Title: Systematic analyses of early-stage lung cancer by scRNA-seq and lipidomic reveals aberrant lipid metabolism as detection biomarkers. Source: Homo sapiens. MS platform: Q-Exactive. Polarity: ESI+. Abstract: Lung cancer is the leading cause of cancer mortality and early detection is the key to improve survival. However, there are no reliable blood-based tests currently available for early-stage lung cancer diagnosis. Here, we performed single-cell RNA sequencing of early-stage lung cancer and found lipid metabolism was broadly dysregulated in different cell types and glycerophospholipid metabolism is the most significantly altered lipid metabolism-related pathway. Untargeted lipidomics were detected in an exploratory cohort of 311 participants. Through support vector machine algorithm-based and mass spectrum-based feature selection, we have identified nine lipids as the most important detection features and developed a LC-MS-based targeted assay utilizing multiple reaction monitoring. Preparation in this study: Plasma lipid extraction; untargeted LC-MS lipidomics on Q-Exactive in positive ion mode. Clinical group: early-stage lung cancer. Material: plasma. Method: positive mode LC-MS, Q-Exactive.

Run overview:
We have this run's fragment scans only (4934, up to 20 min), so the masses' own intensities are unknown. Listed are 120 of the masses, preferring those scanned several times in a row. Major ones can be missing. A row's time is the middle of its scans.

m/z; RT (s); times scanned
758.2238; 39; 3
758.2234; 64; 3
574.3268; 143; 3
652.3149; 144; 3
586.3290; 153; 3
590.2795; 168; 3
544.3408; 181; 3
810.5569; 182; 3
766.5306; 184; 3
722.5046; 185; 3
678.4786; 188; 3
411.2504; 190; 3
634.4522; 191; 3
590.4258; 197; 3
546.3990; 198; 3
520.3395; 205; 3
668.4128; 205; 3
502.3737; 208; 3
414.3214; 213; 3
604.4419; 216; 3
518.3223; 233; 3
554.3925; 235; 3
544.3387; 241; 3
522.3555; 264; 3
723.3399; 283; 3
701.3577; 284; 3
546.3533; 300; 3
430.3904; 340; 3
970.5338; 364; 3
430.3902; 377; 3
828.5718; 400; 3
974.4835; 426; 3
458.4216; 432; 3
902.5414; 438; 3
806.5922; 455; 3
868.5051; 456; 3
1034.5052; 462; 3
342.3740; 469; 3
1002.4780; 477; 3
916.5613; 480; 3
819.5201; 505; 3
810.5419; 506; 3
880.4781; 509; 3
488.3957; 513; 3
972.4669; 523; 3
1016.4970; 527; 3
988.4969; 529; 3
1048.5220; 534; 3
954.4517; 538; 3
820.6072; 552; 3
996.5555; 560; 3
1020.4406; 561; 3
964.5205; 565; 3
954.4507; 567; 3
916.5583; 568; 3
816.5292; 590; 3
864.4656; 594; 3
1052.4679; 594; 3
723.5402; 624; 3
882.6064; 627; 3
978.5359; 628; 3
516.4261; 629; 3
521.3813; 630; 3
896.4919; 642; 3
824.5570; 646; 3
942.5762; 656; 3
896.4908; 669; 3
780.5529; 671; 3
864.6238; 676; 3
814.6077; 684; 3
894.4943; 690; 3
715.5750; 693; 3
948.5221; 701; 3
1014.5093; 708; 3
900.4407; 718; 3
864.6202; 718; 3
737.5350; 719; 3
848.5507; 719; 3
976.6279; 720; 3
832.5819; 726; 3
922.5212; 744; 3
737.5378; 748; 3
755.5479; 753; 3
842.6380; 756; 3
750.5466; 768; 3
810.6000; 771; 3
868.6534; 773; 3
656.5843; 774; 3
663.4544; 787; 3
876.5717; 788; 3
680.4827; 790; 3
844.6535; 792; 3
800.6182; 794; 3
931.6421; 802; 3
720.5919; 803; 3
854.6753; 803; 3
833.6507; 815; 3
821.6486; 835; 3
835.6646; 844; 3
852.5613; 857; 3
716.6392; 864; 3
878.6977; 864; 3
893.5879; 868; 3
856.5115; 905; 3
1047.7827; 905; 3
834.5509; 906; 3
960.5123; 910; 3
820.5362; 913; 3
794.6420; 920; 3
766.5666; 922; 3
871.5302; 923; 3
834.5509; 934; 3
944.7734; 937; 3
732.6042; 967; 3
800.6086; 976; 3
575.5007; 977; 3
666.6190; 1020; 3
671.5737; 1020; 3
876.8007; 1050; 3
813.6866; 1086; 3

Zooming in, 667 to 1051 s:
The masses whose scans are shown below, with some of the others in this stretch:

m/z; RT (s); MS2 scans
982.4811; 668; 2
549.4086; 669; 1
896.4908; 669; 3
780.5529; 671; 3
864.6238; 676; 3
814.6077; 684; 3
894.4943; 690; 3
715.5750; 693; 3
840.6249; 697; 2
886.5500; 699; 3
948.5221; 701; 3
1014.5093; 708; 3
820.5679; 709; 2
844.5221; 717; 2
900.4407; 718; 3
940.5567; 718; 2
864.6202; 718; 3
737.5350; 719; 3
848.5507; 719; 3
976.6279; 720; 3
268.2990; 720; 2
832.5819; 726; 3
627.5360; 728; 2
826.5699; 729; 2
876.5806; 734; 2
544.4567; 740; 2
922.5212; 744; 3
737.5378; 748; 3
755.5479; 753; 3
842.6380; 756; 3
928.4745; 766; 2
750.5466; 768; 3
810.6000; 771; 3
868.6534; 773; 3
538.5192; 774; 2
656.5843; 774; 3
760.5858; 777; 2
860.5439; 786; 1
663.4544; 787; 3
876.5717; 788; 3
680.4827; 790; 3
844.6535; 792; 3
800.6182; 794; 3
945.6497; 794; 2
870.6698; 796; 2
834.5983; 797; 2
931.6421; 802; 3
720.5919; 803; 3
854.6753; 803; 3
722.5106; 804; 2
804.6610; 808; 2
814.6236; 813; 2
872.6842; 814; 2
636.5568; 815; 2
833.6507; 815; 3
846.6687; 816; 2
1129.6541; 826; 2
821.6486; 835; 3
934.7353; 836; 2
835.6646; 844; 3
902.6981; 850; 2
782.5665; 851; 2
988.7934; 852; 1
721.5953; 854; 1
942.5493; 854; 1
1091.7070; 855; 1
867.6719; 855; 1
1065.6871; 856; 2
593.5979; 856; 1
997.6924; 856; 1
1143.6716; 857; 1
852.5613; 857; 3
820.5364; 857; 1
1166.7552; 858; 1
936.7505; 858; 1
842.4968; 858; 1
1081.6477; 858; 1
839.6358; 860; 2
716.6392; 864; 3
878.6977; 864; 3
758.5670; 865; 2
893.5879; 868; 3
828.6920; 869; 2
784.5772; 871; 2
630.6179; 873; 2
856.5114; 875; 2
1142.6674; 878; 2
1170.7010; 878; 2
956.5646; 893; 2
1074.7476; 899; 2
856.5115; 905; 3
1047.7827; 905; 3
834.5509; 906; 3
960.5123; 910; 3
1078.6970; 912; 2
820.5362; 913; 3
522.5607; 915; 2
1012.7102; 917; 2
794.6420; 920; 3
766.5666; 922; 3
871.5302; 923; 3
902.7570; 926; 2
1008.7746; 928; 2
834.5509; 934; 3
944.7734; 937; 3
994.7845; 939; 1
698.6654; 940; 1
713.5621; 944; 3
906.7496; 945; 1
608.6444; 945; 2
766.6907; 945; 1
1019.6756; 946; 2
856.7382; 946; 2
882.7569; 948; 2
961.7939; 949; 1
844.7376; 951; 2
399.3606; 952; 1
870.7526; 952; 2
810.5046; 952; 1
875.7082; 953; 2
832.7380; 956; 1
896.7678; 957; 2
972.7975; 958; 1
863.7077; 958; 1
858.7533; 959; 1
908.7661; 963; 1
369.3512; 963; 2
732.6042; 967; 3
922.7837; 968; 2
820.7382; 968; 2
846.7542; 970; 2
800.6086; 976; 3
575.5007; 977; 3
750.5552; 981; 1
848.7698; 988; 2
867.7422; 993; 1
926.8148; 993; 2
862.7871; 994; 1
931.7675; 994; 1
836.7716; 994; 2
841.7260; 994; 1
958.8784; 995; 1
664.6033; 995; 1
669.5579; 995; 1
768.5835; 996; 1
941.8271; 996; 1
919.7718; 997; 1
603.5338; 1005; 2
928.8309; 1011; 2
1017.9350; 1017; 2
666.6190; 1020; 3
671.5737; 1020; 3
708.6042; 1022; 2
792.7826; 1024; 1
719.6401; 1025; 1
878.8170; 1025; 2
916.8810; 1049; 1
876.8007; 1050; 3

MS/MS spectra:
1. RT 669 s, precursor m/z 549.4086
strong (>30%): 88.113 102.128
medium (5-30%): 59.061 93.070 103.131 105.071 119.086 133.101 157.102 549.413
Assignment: Best ion formula, uncertain: C31H58NaO6+. This ion alone may not settle the call. Some main peaks are unassigned, so the spectrum may be mixed.

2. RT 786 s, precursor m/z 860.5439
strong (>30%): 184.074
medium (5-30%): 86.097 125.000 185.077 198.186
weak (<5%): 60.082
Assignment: Best ion formula, uncertain: C46H80NNaO10P+. This ion alone may not settle the call. (p = 0.52).
Peak assignments:
86.097 C5H12N+
198.186 C12H24NO+

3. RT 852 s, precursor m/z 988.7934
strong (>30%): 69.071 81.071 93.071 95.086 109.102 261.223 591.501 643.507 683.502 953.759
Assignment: Losses from the precursor: H2O + NH3 to 953.759. Small ions: 109.102 C8H13+, 95.086 C7H11+, 93.071 C7H9+, 81.071 C6H9+, 69.071 C5H9+.

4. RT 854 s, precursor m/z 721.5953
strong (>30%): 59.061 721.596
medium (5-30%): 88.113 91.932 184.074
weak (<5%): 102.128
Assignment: Composition C42H82NaO7+; not identified further. This ion alone may not settle the call.

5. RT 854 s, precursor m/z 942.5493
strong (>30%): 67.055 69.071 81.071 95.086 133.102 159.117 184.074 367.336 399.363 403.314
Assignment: Small ions: 133.102 C10H13+, 95.086 C7H11+, 81.071 C6H9+, 69.071 C5H9+, 67.055 C5H7+.

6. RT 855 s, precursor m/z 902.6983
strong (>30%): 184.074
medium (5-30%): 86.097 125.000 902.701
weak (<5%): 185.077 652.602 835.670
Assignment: Ion C54H97NO7P+, likely [M+H]+ of C54H96NO7P; structure open. (p = 0.86).
Peak assignments:
86.097 C5H12N+
125.000 C2H6O4P+
184.074 C5H15NO4P+
902.701 C54H97NO7P+ precursor

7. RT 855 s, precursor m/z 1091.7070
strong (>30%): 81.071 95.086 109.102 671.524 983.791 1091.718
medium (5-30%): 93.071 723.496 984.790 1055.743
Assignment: Small ions: 109.102 C8H13+, 95.086 C7H11+, 93.071 C7H9+, 81.071 C6H9+.

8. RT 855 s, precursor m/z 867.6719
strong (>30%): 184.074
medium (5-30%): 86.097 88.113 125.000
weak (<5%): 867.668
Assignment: Small ions: 88.113 C5H14N+, 86.097 C5H12N+.

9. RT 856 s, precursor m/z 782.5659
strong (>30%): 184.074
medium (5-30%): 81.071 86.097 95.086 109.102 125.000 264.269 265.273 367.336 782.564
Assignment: Ion C44H81NO8P+, likely [M+H-H2O]+ of C44H82NO9P; structure open. (p = 0.84). Likely class: Glycerophospholipids.
Peak assignments:
81.071 C6H9+
86.097 C5H12N+
95.086 C7H11+
109.102 C8H13+
125.000 C2H6O4P+
184.074 C5H15NO4P+
264.269 C18H34N+
367.336 C27H43+

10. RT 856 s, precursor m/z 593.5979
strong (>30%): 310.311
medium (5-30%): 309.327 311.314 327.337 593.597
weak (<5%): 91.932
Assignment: [M+H]+ of C38H76N2O2; probably CCCCCCCCCCCCCCCCCC(=O)NCCNC(=O)CCCCCCCCCCCCCCCCC or a near isomer. (p = 0.75). Likely class: Fatty Acyls.
Peak assignments:
309.327 C20H41N2+
310.311 C20H40NO+
327.337 C20H43N2O+
593.597 C38H77N2O2+ precursor

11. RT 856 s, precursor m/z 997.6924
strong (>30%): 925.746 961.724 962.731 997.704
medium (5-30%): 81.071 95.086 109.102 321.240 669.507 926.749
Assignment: Losses from the precursor: HCl to 961.724. Small ions: 109.102 C8H13+, 95.086 C7H11+, 81.071 C6H9+.

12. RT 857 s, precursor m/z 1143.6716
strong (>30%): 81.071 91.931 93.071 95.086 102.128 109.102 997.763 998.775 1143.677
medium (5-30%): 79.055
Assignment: Small ions: 109.102 C8H13+, 102.128 C6H16N+, 95.086 C7H11+, 93.071 C7H9+, 81.071 C6H9+, 79.055 C6H7+.

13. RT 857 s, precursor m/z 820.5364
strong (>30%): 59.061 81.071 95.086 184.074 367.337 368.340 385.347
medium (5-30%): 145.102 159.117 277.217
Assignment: Small ions: 95.086 C7H11+, 81.071 C6H9+, 59.061 C2H7N2+.

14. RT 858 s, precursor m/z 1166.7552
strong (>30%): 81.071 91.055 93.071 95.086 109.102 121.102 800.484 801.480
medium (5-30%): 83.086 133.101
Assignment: Small ions: 121.102 C9H13+, 109.102 C8H13+, 95.086 C7H11+, 93.071 C7H9+, 91.055 C7H7+, 83.086 C6H11+, 81.071 C6H9+. Often a marker: 91.055 (benzyl or tropylium); isomers are possible.

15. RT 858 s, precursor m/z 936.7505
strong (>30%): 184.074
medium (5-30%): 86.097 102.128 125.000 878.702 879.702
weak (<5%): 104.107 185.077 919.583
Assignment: Small ions: 102.128 C6H16N+, 86.097 C5H12N+.

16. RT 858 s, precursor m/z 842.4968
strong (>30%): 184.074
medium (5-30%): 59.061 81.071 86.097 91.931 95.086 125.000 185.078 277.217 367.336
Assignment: Small ions: 95.086 C7H11+, 86.097 C5H12N+, 81.071 C6H9+, 59.061 C2H7N2+.

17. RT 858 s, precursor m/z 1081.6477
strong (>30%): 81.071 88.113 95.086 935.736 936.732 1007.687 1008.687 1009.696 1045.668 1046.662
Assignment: Small ions: 95.086 C7H11+, 88.113 C5H14N+, 81.071 C6H9+.

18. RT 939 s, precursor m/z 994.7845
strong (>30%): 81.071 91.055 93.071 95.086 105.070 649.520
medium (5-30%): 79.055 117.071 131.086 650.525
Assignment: triacylglycerol; TG 62:13; C65H100O6; [M+NH4]+.
Peak assignments:
79.055 C6H7+
81.071 C6H9+
91.055 C7H7+
93.071 C7H9+
95.086 C7H11+
105.070 C8H9+
117.071 C9H9+
131.086 C10H11+
649.520 C43H69O4+

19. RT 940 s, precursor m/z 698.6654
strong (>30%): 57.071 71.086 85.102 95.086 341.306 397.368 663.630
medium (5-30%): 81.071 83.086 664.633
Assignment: The fragments point to diacylglycerol: DG 18:0_22:0, C43H84O5, [M+NH4]+.
Peak assignments:
57.071 C4H9+
71.086 C5H11+
81.071 C6H9+
83.086 C6H11+
85.102 C6H13+
95.086 C7H11+
341.306 C21H41O3+
397.368 C25H49O3+
663.630 C43H83O4+ loss of H2O + NH3

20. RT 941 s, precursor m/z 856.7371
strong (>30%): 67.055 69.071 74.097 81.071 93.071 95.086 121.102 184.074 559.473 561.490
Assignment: Precursor ion composition C54H98NO6+; no structure assigned.
Peak assignments:
67.055 C5H7+
69.071 C5H9+
74.097 C4H12N+
81.071 C6H9+
93.071 C7H9+
95.086 C7H11+
121.102 C9H13+
559.473 C36H63O4+
561.490 C36H65O4+

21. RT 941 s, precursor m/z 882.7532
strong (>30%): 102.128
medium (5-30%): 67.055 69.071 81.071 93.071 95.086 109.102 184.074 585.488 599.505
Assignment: Composition C56H100NO6+; not identified further. (p = 0.99). Likely class: Glycerolipids.
Peak assignments:
67.055 C5H7+
69.071 C5H9+
81.071 C6H9+
93.071 C7H9+
95.086 C7H11+
109.102 C8H13+
585.488 C38H65O4+
599.505 C39H67O4+

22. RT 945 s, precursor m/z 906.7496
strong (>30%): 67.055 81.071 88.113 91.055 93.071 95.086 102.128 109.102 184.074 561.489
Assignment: Formula only (level 4): ion C58H100NO6+; adduct uncertain.
Peak assignments:
67.055 C5H7+
81.071 C6H9+
88.113 C5H14N+
91.055 C7H7+
93.071 C7H9+
95.086 C7H11+
102.128 C6H16N+
109.102 C8H13+
561.489 C36H65O4+

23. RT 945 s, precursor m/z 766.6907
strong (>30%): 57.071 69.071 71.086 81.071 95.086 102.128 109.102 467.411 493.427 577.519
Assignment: Composition C47H92NO6+; not identified further. (p = 0.99). Likely class: Glycerolipids.
Peak assignments:
57.071 C4H9+
69.071 C5H9+
71.086 C5H11+
81.071 C6H9+
95.086 C7H11+
109.102 C8H13+
467.411 C29H55O4+
493.427 C31H57O4+
577.519 C37H69O4+

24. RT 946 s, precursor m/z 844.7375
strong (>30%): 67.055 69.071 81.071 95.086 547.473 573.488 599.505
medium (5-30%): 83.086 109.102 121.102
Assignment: Composition C53H98NO6+; not identified further. (p = 1.00). Likely class: Glycerolipids.
Peak assignments:
67.055 C5H7+
69.071 C5H9+
81.071 C6H9+
83.086 C6H11+
95.086 C7H11+
109.102 C8H13+
121.102 C9H13+
547.473 C35H63O4+
573.488 C37H65O4+
599.505 C39H67O4+

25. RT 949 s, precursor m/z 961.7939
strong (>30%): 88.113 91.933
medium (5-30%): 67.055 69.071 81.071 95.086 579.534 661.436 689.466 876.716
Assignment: Composition C61H105N2O6+; not identified further. This ion alone may not settle the call. (p = 0.96).
Peak assignments:
67.055 C5H7+
69.071 C5H9+
81.071 C6H9+
88.113 C5H14N+
95.086 C7H11+
579.534 C37H71O4+
876.716 C56H94NO6+ loss of C5H11N

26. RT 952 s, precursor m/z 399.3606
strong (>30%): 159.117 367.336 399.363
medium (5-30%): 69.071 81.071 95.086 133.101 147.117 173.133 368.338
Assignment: Composition C28H47O+; not identified further. (p = 0.99). Likely class: Steroids and steroid derivatives.
Peak assignments:
69.071 C5H9+
81.071 C6H9+
95.086 C7H11+
133.101 C10H13+
147.117 C11H15+
159.117 C12H15+
173.133 C13H17+
367.336 C27H43+ loss of CH4O
399.363 C28H47O+ precursor

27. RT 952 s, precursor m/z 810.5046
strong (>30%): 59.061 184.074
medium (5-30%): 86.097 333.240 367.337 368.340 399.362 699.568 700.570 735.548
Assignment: Level 4: C47H73NO8P+.
Peak assignments:
86.097 C5H12N+
184.074 C5H15NO4P+
367.337 C27H43+
399.362 C28H47O+

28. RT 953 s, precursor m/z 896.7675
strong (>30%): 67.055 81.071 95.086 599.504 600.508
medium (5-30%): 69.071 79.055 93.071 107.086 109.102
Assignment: [M+NH4]+ of TG 54:6, C57H98O6 (rule-based lipid annotation).
Peak assignments:
67.055 C5H7+
69.071 C5H9+
79.055 C6H7+
81.071 C6H9+
93.071 C7H9+
95.086 C7H11+
107.086 C8H11+
109.102 C8H13+
599.504 C39H67O4+

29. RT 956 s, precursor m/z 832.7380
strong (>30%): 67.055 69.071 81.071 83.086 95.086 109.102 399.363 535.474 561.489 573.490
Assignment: Lipid: TG 49:3 (C52H94O6, [M+NH4]+).
Peak assignments:
67.055 C5H7+
69.071 C5H9+
81.071 C6H9+
83.086 C6H11+
95.086 C7H11+
109.102 C8H13+
399.363 C28H47O+
535.474 C34H63O4+
561.489 C36H65O4+
573.490 C37H65O4+

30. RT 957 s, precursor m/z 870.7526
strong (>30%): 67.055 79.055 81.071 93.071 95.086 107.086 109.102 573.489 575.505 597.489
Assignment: triacylglycerol; TG 52:5; C55H96O6; [M+NH4]+.
Peak assignments:
67.055 C5H7+
79.055 C6H7+
81.071 C6H9+
93.071 C7H9+
95.086 C7H11+
107.086 C8H11+
109.102 C8H13+
573.489 C37H65O4+
575.505 C37H67O4+
597.489 C39H65O4+

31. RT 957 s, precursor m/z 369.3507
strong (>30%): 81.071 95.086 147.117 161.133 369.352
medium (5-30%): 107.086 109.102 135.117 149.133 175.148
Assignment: Composition C27H45+; not identified further. (p = 1.00). Likely class: Steroids and steroid derivatives.
Peak assignments:
81.071 C6H9+
95.086 C7H11+
107.086 C8H11+
109.102 C8H13+
135.117 C10H15+
147.117 C11H15+
149.133 C11H17+
161.133 C12H17+
175.148 C13H19+
369.352 C27H45+ precursor

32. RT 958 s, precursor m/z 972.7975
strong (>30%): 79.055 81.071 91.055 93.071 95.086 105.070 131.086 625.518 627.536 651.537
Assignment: Composition C63H106NO6+; not identified further. (p = 1.00). Likely class: Glycerolipids.
Peak assignments:
79.055 C6H7+
81.071 C6H9+
91.055 C7H7+
93.071 C7H9+
95.086 C7H11+
105.070 C8H9+
131.086 C10H11+
625.518 C41H69O4+
627.536 C41H71O4+
651.537 C43H71O4+

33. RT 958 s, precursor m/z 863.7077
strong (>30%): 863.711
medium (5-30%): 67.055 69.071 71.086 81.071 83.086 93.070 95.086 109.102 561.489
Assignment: Best ion formula, uncertain: C54H96NaO6+.
Peak assignments:
67.055 C5H7+
69.071 C5H9+
71.086 C5H11+
81.071 C6H9+
83.086 C6H11+
93.070 C7H9+
95.086 C7H11+
109.102 C8H13+
863.711 C54H96NaO6+ precursor

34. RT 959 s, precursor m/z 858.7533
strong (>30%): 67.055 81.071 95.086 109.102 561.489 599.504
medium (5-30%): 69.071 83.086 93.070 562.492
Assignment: Level 3: TG 51:4 | C54H96O6 | [M+NH4]+.
Peak assignments:
67.055 C5H7+
69.071 C5H9+
81.071 C6H9+
83.086 C6H11+
93.070 C7H9+
95.086 C7H11+
109.102 C8H13+
561.489 C36H65O4+
599.504 C39H67O4+

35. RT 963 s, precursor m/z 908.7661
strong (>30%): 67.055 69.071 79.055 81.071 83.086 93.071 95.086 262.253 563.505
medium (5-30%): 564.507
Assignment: Composition C58H102NO6+; not identified further. (p = 1.00). Likely class: Glycerolipids.
Peak assignments:
67.055 C5H7+
69.071 C5H9+
79.055 C6H7+
81.071 C6H9+
83.086 C6H11+
93.071 C7H9+
95.086 C7H11+
262.253 C18H32N+
563.505 C36H67O4+

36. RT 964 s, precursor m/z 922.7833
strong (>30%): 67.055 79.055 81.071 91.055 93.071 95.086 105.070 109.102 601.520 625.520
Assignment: triacylglycerol; TG 56:7; C59H100O6; [M+NH4]+. Sum composition; the individual chains are not resolved.
Peak assignments:
67.055 C5H7+
79.055 C6H7+
81.071 C6H9+
91.055 C7H7+
93.071 C7H9+
95.086 C7H11+
105.070 C8H9+
109.102 C8H13+
601.520 C39H69O4+
625.520 C41H69O4+

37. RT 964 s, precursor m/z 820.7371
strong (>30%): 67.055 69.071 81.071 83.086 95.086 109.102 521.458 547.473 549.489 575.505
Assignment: triacylglycerol; TG 48:2; C51H94O6; [M+NH4]+. Sum composition; the individual chains are not resolved.
Peak assignments:
67.055 C5H7+
69.071 C5H9+
81.071 C6H9+
83.086 C6H11+
95.086 C7H11+
109.102 C8H13+
521.458 C33H61O4+
547.473 C35H63O4+
549.489 C35H65O4+
575.505 C37H67O4+

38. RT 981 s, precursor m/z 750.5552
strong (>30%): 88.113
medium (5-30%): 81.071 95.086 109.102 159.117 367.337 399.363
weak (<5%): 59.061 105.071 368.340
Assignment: Small ions: 109.102 C8H13+, 95.086 C7H11+, 88.113 C5H14N+, 81.071 C6H9+.

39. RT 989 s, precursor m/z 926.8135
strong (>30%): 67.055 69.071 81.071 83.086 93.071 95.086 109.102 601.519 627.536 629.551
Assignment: triacylglycerol; TG 56:5; C59H104O6; [M+NH4]+.
Peak assignments:
67.055 C5H7+
69.071 C5H9+
81.071 C6H9+
83.086 C6H11+
93.071 C7H9+
95.086 C7H11+
109.102 C8H13+
601.519 C39H69O4+
627.536 C41H71O4+
629.551 C41H73O4+

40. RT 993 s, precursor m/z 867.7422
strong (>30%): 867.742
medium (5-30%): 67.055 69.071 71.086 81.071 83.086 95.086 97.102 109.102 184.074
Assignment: Small ions: 109.102 C8H13+, 97.102 C7H13+, 95.086 C7H11+, 83.086 C6H11+, 81.071 C6H9+, 71.086 C5H11+, 69.071 C5H9+, 67.055 C5H7+.

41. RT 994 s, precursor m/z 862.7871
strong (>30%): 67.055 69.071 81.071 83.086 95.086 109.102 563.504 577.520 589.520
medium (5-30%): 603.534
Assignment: triacylglycerol; TG 51:2; C54H100O6; [M+NH4]+.
Peak assignments:
67.055 C5H7+
69.071 C5H9+
81.071 C6H9+
83.086 C6H11+
95.086 C7H11+
109.102 C8H13+
563.504 C36H67O4+
577.520 C37H69O4+
589.520 C38H69O4+
603.534 C39H71O4+

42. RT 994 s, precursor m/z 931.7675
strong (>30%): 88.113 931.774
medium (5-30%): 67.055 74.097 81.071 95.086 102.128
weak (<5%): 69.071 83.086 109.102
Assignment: Appears at about the same time as scan 39, and together they fit one molecule, C59H104O6, as [M+NH4]+ there and [M+Na]+ here. The ion is then C59H104NaO6+.

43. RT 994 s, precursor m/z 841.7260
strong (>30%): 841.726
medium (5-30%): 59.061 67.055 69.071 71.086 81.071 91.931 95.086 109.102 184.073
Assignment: Small ions: 109.102 C8H13+, 95.086 C7H11+, 81.071 C6H9+, 71.086 C5H11+, 69.071 C5H9+, 67.055 C5H7+, 59.061 C2H7N2+.

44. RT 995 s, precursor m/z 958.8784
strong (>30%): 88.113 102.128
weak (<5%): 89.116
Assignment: Best ion formula, uncertain: C61H116NO6+. This scan alone may not settle the call. (p = 0.82)

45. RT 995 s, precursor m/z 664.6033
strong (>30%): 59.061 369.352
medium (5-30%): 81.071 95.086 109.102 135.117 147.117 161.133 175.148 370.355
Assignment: Fragments are those of a cholesteryl ester. Mass fits CE 18:3, C45H74O2, as [M+NH4]+. Double-bond position and branching are not determined.
Peak assignments:
81.071 C6H9+
95.086 C7H11+
109.102 C8H13+
135.117 C10H15+
147.117 C11H15+
161.133 C12H17+
175.148 C13H19+
369.352 C27H45+

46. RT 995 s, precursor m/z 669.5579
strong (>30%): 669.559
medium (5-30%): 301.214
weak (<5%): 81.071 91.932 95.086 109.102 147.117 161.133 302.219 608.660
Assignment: Elutes with scan 45, and together they fit one molecule, C45H74O2, as [M+NH4]+ there and [M+Na]+ here. A weak lead: CE 18:3, C45H74O2, [M+Na]+. This scan alone may not settle the call. (p = 0.68).
Peak assignments:
81.071 C6H9+
95.086 C7H11+
109.102 C8H13+
147.117 C11H15+
161.133 C12H17+
301.214 C18H30NaO2+
669.559 C45H74NaO2+ precursor

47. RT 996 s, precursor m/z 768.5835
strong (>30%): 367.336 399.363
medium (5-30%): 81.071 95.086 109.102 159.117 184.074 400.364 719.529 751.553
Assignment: Best ion formula, uncertain: C40H82NO12+. The call may need more than this one scan. (p = 0.54).
Peak assignments:
81.071 C6H9+
95.086 C7H11+
109.102 C8H13+
159.117 C12H15+
367.336 C27H43+
399.363 C28H47O+
719.529 C39H75O11+
Chance of each structure for C40H78O12 [M+NH4]+:
CCCCCCCCCCCC(=O)OCCOCCOCCOCCOCCOCCOCCOCCOCCOC(=O)CCCCCCCCC: 0.20
other: 0.80

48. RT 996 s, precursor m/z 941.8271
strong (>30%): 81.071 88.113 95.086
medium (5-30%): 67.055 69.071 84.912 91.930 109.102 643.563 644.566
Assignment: Best ion formula, uncertain: C59H109N2O6+. This ion alone may not settle the call. (p = 0.88).
Peak assignments:
67.055 C5H7+
69.071 C5H9+
81.071 C6H9+
88.113 C5H14N+
95.086 C7H11+
109.102 C8H13+
643.563 C37H75N2O6+
644.566 C41H74NO4+

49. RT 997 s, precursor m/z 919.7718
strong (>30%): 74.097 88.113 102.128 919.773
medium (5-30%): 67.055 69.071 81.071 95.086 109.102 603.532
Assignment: Composition C58H104NaO6+; not identified further. This ion alone may not settle the call. Some main peaks are unassigned, so the spectrum may be mixed.

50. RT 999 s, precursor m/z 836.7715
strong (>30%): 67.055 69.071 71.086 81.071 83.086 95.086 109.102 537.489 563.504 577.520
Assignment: Level 3: TG 49:1 | C52H98O6 | [M+NH4]+.
Peak assignments:
67.055 C5H7+
69.071 C5H9+
71.086 C5H11+
81.071 C6H9+
83.086 C6H11+
95.086 C7H11+
109.102 C8H13+
537.489 C34H65O4+
563.504 C36H67O4+
577.520 C37H69O4+

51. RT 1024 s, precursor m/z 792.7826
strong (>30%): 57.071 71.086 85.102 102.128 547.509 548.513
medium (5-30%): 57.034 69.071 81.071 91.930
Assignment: Small ions: 102.128 C6H16N+, 85.102 C6H13+, 81.071 C6H9+, 71.086 C5H11+, 69.071 C5H9+, 57.071 C4H9+, 57.034 C3H5O+.

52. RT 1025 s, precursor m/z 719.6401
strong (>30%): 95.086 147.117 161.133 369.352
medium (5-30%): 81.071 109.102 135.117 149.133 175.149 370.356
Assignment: Tentatively CCCCCc1oc(CCCCCCCCCCC(=O)OC2CCC3(C)C(=CCC4C3CCC3(C)C(C(C)CCCC(C)C)CCC43)C2)c(C)c1C or a related isomer (C49H82O3, [M+H]+). (p = 0.52). Likely class: Steroids and steroid derivatives.
Peak assignments:
81.071 C6H9+
95.086 C7H11+
109.102 C8H13+
135.117 C10H15+
147.117 C11H15+
149.133 C11H17+
161.133 C12H17+
175.149 C13H19+
369.352 C27H45+
Chance of each structure for C49H82O3 [M+H]+:
CCCCCc1oc(CCCCCCCCCCC(=O)OC2CCC3(C)C(=CCC4C3CCC3(C)C(C(C)CCCC(C)C)CCC43)C2)c(C)c1C: 0.16
CCCc1oc(CCCCCCCCCCCCC(=O)OC2CCC3(C)C(=CCC4C3CCC3(C)C(C(C)CCCC(C)C)CCC43)C2)c(C)c1C: 0.07
other: 0.77

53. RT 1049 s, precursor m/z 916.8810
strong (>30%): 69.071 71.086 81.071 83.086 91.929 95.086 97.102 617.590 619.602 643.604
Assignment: Small ions: 97.102 C7H13+, 95.086 C7H11+, 83.086 C6H11+, 81.071 C6H9+, 71.086 C5H11+, 69.071 C5H9+.

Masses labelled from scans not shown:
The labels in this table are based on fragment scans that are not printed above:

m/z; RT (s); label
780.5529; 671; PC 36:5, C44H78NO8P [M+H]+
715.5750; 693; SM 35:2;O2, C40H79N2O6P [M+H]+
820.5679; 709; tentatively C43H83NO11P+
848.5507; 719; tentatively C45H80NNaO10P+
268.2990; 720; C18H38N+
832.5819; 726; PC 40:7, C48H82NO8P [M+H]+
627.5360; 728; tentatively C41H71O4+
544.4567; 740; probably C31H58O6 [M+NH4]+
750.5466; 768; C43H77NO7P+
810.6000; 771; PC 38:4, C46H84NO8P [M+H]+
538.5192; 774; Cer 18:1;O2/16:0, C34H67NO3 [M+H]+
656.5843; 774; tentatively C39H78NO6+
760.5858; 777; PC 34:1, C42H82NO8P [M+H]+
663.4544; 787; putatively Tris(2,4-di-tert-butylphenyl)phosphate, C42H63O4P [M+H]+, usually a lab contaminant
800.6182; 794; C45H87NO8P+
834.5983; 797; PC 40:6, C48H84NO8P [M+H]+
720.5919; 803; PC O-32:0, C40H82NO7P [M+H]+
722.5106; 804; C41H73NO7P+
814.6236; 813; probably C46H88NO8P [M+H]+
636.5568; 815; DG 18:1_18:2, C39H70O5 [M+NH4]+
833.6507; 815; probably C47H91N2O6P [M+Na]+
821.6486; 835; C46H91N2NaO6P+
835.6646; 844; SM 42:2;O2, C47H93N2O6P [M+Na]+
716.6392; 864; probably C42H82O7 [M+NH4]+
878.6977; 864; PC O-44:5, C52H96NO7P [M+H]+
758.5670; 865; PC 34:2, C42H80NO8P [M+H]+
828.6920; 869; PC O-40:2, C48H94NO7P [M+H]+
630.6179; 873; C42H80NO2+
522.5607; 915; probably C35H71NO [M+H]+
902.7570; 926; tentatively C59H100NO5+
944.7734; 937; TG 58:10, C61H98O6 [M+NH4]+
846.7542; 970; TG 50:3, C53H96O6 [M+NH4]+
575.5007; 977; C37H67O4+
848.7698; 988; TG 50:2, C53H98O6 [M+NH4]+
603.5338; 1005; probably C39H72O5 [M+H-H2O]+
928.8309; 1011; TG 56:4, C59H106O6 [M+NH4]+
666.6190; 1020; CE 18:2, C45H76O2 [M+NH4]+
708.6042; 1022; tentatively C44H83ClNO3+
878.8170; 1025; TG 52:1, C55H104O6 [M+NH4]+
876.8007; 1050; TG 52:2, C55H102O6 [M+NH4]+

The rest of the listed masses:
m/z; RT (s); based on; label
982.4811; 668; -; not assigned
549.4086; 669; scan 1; tentatively C31H58NaO6+ (the spectrum may be mixed)
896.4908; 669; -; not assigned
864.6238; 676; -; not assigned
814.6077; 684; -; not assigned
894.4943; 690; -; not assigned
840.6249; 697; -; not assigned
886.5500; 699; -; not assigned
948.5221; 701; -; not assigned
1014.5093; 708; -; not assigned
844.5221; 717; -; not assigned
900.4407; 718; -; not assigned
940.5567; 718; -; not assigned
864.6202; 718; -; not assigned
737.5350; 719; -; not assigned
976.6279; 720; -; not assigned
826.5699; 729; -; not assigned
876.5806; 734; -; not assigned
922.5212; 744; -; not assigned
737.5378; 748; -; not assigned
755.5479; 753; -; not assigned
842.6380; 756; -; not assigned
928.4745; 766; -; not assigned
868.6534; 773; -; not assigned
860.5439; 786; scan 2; tentatively C46H80NNaO10P+
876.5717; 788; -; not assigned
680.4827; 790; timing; probably [M+NH4]+ of the molecule that gives 663.4544 (putatively Tris(2,4-di-tert-butylphenyl)phosphate), usually a lab contaminant
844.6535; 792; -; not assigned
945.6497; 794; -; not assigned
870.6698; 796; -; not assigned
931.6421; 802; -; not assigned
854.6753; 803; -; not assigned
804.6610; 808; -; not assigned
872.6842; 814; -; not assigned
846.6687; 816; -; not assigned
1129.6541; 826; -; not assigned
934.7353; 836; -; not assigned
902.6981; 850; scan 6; probably C54H96NO7P [M+H]+
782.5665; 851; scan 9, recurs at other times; probably C44H82NO9P [M+H-H2O]+ (perhaps background, or a peak's tail)
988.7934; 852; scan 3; not assigned
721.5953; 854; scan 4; probably C42H82NaO7+
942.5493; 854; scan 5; not assigned
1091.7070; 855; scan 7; not assigned
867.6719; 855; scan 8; not assigned
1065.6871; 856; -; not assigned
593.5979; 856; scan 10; likely CCCCCCCCCCCCCCCCCC(=O)NCCNC(=O)CCCCCCCCCCCCCCCCC or an isomer, C38H76N2O2 [M+H]+, usually a lab contaminant
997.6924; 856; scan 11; not assigned
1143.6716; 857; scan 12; not assigned
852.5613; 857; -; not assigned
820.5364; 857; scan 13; not assigned
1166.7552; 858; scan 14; not assigned
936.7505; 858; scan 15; not assigned
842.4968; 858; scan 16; not assigned
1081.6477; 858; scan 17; not assigned
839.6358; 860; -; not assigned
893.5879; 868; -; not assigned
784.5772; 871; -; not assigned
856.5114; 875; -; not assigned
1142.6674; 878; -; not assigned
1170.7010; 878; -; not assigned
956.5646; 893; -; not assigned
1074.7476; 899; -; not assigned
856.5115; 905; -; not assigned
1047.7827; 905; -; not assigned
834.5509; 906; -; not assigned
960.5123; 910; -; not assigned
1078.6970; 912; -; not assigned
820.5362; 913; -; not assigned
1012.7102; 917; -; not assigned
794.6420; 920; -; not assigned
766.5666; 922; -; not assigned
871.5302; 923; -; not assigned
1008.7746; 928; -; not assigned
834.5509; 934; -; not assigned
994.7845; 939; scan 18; TG 62:13, C65H100O6 [M+NH4]+
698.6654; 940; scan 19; DG 18:0_22:0, C43H84O5 [M+NH4]+
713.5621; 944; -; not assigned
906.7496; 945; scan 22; C58H100NO6+
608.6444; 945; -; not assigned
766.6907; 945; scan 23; C47H92NO6+
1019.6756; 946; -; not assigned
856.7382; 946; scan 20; C54H98NO6+
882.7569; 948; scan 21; C56H100NO6+
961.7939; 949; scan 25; probably C61H105N2O6+
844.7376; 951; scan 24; C53H98NO6+
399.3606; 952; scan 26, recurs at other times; C28H47O+ (perhaps background, or a peak's tail)
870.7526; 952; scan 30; TG 52:5, C55H96O6 [M+NH4]+
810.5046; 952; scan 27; C47H73NO8P+
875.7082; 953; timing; probably [M+Na]+ of the molecule that gives 870.7526 (TG 52:5)
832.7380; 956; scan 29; TG 49:3, C52H94O6 [M+NH4]+
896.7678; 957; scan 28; TG 54:6, C57H98O6 [M+NH4]+
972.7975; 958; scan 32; C63H106NO6+
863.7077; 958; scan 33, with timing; probably [M+Na]+ of the molecule that gives 858.7533 (TG 51:4)
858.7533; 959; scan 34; TG 51:4, C54H96O6 [M+NH4]+
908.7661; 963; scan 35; C58H102NO6+
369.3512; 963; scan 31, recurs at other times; C27H45+ (perhaps background, or a peak's tail)
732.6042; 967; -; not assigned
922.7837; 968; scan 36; TG 56:7, C59H100O6 [M+NH4]+
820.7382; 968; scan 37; TG 48:2, C51H94O6 [M+NH4]+
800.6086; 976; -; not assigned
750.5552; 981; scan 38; not assigned
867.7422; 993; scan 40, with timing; probably [M+Na]+ of the molecule that gives 862.7871 (TG 51:2)
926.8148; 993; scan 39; TG 56:5, C59H104O6 [M+NH4]+
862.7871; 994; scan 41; TG 51:2, C54H100O6 [M+NH4]+
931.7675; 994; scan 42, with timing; probably [M+Na]+ of the molecule that gives 926.8148 (TG 56:5)
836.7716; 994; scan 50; TG 49:1, C52H98O6 [M+NH4]+
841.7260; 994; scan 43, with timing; probably [M+Na]+ of the molecule that gives 836.7716 (TG 49:1)
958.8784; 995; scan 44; tentatively C61H116NO6+
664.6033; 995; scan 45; CE 18:3, C45H74O2 [M+NH4]+
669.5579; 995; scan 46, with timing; probably [M+Na]+ of the molecule that gives 664.6033 (CE 18:3)
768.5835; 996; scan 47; tentatively C40H82NO12+
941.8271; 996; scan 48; tentatively C59H109N2O6+
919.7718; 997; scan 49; probably C58H104NaO6+ (the spectrum may be mixed)
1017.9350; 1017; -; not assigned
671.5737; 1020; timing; probably [M+Na]+ of the molecule that gives 666.6190 (CE 18:2)
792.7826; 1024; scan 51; not assigned
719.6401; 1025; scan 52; tentatively CCCCCc1oc(CCCCCCCCCCC(=O)OC2CCC3(C)C(=CCC4C3CCC3(C)C(C(C)CCCC(C)C)CCC43)C2)c(C)c1C or an isomer, C49H82O3 [M+H]+
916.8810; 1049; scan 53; not assigned

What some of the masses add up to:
- At 787 s, 2 masses probably come from one molecule, putatively Tris(2,4-di-tert-butylphenyl)phosphate (C42H63O4P), usually a lab contaminant: 663.4544 [M+H]+ and 680.4827 [M+NH4]+.
- At 952 s, 2 masses probably come from one molecule, TG 52:5 (C55H96O6): 870.7526 [M+NH4]+ and 875.7082 [M+Na]+.
- At 959 s, 2 masses probably come from one molecule, TG 51:4 (C54H96O6): 858.7533 [M+NH4]+ and 863.7077 [M+Na]+.
- At 993 s, 2 masses probably come from one molecule, TG 56:5 (C59H104O6): 926.8148 [M+NH4]+ and 931.7675 [M+Na]+.
- At 994 s, 2 masses probably come from one molecule, TG 51:2 (C54H100O6): 862.7871 [M+NH4]+ and 867.7422 [M+Na]+.
- At 994 s, 2 masses probably come from one molecule, TG 49:1 (C52H98O6): 836.7716 [M+NH4]+ and 841.7260 [M+Na]+.
- At 995 s, 2 masses probably come from one molecule, CE 18:3 (C45H74O2): 664.6033 [M+NH4]+ and 669.5579 [M+Na]+.
- At 1020 s, 2 masses probably come from one molecule, CE 18:2 (C45H76O2): 666.6190 [M+NH4]+ and 671.5737 [M+Na]+.